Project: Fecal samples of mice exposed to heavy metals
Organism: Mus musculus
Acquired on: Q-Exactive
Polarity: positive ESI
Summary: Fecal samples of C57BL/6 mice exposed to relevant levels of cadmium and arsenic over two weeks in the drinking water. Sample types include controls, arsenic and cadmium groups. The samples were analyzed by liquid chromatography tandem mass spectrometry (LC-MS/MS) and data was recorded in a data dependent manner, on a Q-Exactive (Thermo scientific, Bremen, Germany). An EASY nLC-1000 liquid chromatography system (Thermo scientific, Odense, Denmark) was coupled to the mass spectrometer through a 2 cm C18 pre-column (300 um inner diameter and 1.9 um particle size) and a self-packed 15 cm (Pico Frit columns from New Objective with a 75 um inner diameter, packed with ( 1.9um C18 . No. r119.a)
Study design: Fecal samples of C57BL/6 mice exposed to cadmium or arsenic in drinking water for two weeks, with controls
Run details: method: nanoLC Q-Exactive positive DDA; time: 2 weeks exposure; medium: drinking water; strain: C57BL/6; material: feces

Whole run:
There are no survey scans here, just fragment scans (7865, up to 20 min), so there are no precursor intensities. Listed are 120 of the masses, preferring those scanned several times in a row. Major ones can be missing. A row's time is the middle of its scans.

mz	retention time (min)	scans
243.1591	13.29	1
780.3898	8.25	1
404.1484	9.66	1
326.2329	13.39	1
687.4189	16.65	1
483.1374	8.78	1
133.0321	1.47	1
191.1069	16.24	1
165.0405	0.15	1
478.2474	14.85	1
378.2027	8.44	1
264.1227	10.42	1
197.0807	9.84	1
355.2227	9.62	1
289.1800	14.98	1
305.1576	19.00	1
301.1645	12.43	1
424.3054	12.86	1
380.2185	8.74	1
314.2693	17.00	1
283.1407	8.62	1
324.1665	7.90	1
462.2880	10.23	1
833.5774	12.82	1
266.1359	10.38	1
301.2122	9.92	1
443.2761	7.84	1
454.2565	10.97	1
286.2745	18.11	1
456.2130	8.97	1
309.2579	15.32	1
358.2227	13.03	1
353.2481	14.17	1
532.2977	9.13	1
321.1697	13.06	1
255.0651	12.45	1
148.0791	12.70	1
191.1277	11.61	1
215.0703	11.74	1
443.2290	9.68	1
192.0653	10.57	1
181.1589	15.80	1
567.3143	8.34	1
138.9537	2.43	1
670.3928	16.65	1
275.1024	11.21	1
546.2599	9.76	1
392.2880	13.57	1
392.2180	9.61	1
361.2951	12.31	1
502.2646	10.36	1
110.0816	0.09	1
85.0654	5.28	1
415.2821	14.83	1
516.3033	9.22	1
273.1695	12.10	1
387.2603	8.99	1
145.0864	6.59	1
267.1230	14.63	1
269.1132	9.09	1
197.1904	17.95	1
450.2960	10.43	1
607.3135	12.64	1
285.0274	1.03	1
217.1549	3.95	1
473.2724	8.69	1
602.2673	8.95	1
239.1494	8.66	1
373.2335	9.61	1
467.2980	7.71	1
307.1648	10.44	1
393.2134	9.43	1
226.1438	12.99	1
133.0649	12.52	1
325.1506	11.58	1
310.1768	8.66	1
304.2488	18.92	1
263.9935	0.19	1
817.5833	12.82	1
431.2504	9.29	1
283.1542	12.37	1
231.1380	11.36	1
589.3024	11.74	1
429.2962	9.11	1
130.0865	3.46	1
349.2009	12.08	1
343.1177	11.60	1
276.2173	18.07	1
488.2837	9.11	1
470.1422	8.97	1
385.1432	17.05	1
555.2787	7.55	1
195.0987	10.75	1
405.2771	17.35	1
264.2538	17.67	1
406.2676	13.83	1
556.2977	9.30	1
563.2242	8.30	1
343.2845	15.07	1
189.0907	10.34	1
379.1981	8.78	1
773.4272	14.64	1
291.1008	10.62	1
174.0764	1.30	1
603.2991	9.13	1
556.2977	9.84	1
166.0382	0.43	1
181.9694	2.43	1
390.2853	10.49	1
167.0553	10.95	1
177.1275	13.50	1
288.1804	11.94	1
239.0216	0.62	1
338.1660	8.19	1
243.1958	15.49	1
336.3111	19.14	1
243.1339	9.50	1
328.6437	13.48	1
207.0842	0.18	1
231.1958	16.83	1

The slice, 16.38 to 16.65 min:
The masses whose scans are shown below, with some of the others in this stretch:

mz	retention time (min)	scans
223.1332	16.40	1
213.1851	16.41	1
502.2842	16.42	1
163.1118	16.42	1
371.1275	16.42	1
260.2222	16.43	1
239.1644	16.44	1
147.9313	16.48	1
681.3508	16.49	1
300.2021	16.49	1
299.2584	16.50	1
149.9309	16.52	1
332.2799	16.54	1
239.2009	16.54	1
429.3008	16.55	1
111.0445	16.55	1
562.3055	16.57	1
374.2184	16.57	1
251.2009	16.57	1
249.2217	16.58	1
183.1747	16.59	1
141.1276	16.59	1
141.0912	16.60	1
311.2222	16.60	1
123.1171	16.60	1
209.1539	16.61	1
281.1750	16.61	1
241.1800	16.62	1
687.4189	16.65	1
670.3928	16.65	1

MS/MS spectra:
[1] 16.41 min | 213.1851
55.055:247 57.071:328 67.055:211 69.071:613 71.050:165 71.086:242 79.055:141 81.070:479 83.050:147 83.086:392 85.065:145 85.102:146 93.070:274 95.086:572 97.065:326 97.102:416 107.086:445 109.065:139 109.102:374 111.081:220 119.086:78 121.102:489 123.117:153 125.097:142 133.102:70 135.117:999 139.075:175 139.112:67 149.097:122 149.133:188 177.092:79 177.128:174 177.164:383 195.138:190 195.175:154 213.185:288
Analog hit: FA 14:1 | [M+H]+ | delta -14.0157 | -CH2. So [M+H]+ of C13H24O2. Most simply one CH2 fewer (demethylated form or lower homolog), position undetermined. The formula is firmer than the structure.

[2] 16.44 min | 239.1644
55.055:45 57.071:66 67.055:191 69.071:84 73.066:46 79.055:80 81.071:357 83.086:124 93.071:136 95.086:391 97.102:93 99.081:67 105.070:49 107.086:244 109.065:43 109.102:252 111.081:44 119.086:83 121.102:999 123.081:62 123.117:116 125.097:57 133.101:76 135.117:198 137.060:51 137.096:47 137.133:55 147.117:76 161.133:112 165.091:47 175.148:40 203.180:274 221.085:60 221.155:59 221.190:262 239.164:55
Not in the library, but it fragments like Jasmonic acid (CCC=CCC1C(=O)CCC1CC(=O)O) offset by +28.0313 = +C2H4. That gives C14H22O3 ([M+H]+). The scaffold is a hypothesis.

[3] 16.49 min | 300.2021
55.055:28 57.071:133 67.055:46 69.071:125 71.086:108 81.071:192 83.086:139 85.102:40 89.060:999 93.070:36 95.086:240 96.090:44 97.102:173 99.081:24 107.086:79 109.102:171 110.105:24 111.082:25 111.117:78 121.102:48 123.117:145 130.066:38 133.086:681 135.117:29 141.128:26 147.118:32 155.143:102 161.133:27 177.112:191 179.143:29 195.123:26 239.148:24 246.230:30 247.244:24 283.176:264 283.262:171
Neutral losses: NH3 to 283.176. [M+NH4]+ of C12H26O7, probably Hexaethylene glycol, OCCOCCOCCOCCOCCOCCO. Estimated probability 0.87.
Ranked candidates for C12H26O7 [M+NH4]+: Hexaethylene glycol, OCCOCCOCCOCCOCCOCCO (87%); none of these (13%)

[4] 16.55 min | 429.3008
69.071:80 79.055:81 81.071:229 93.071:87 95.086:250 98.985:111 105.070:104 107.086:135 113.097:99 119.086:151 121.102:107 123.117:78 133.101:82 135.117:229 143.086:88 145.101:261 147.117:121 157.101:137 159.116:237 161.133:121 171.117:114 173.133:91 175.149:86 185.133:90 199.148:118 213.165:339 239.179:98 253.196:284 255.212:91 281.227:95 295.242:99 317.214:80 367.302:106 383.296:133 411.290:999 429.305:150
The ion is C27H41O4+. Estimated probability 1.00. Class: Steroids and steroid derivatives.

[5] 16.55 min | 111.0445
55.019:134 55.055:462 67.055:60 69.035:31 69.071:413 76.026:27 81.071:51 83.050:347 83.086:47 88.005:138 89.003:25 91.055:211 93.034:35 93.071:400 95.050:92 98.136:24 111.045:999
Neutral losses: CO to 83.050, CO2 to 67.055. Ion C6H7O2+, likely [M+H]+ of C6H6O2; structure open.

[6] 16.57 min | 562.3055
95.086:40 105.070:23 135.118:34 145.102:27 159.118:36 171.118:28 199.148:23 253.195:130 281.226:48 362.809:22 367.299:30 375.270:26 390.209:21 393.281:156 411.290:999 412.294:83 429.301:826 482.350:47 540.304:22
Ion C27H48NO9S+, likely [M+NH4]+ of C27H44O9S; structure open.

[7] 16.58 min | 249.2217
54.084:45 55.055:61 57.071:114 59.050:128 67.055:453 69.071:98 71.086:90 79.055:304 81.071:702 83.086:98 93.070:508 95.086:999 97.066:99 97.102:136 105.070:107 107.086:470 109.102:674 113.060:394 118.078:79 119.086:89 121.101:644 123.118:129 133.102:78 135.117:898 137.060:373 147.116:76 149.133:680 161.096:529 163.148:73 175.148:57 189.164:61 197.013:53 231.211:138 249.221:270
The ion is C17H29O+. Estimated probability 1.00.

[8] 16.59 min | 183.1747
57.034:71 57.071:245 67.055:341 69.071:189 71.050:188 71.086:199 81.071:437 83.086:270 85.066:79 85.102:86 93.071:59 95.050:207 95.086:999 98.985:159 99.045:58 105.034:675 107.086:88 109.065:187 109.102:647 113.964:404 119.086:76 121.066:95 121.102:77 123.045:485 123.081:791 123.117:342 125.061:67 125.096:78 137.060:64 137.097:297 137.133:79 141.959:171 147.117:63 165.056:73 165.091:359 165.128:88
Ion C12H23O+, likely [M+H]+ of C12H22O; structure open. Estimated probability 0.98.

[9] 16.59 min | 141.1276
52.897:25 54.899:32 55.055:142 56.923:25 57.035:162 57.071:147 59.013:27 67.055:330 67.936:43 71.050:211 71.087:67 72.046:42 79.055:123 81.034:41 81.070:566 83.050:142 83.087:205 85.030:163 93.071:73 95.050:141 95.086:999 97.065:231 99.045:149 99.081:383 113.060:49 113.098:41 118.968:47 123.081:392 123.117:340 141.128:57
The ion is C9H17O+. Estimated probability 1.00.

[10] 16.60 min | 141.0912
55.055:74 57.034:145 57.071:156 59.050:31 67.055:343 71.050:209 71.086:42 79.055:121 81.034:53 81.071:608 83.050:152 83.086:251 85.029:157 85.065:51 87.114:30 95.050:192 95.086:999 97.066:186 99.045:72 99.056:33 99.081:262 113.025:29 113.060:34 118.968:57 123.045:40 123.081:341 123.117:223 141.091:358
Ion C8H13O2+, likely [M+H]+ of C8H12O2; structure open. Estimated probability 0.81.

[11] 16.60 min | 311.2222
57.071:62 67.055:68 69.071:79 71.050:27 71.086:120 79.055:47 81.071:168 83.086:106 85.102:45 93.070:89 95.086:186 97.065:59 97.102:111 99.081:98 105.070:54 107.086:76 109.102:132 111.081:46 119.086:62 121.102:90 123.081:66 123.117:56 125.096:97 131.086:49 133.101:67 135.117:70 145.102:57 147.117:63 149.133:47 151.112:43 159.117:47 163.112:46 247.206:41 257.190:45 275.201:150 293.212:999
The ion is C18H31O4+. Estimated probability 1.00.

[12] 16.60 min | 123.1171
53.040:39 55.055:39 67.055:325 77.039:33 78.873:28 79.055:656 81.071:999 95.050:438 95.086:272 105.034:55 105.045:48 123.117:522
The ion is C9H15+. Estimated probability 1.00.

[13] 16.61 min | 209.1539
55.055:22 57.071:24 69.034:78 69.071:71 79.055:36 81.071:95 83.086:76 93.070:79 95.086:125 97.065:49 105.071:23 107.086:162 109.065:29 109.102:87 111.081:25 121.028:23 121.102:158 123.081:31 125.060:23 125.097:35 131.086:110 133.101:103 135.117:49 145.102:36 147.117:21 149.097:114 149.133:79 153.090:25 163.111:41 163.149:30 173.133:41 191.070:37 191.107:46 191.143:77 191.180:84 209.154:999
The ion is C13H21O2+. Estimated probability 1.00.

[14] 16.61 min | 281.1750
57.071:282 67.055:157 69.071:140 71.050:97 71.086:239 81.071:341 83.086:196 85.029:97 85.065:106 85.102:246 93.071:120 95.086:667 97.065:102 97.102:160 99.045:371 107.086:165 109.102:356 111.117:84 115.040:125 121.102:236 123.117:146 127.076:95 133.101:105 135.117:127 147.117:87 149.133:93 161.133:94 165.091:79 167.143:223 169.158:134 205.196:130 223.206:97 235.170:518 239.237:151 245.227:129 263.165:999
The ion is C16H25O4+. Estimated probability 0.99.

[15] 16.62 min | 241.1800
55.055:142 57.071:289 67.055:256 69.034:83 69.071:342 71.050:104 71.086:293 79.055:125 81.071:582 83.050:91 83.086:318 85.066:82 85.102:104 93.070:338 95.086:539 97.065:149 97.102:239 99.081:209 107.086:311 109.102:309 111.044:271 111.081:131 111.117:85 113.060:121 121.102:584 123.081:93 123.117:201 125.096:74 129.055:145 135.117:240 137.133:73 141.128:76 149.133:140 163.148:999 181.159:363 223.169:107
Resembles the [M+H-H2O]+ spectrum of 12-Hydroxy lauric acid (O=C(O)CCCCCCCCCCCO, m/z 199.1693); the precursor differs by +C2H2O. That gives C14H25O3+. Probably an acetyl group added; the site is not known. The link is tentative.

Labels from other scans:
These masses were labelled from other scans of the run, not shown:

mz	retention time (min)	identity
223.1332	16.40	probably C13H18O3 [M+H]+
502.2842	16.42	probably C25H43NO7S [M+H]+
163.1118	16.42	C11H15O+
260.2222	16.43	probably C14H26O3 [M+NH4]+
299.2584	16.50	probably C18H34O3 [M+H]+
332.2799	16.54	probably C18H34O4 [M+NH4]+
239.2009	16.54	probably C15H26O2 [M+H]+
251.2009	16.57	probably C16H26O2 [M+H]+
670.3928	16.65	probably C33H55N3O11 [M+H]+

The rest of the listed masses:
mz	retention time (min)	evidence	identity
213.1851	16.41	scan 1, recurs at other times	probably C13H24O2 [M+H]+ (perhaps background, or a peak's tail)
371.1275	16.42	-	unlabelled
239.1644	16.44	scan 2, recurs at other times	probably C14H22O3 [M+H]+ (perhaps background, or a peak's tail)
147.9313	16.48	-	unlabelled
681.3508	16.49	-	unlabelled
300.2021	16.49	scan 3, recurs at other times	likely Hexaethylene glycol, C12H26O7 [M+NH4]+, usually a lab contaminant (perhaps background, or a peak's tail)
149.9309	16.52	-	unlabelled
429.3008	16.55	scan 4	C27H41O4+
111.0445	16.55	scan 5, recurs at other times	probably C6H6O2 [M+H]+ (perhaps background, or a peak's tail)
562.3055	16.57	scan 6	probably C27H44O9S [M+NH4]+
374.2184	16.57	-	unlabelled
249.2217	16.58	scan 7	C17H29O+
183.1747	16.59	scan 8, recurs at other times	probably C12H22O [M+H]+ (perhaps background, or a peak's tail)
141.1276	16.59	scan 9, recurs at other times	C9H17O+ (perhaps background, or a peak's tail)
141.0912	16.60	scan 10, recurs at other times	probably C8H12O2 [M+H]+ (perhaps background, or a peak's tail)
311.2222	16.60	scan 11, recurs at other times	C18H31O4+ (perhaps background, or a peak's tail)
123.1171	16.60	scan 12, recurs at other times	C9H15+ (perhaps background, or a peak's tail)
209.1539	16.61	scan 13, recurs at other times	C13H21O2+ (perhaps background, or a peak's tail)
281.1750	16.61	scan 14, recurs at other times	C16H25O4+ (perhaps background, or a peak's tail)
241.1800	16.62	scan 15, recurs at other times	C14H25O3+ (perhaps background, or a peak's tail)
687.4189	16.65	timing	probably [M+NH4]+ of the molecule that gives 670.3928 (C33H55N3O11)

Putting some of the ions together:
- At 16.65 min, 2 masses probably come from one molecule, C33H55N3O11: 670.3928 [M+H]+ and 687.4189 [M+NH4]+.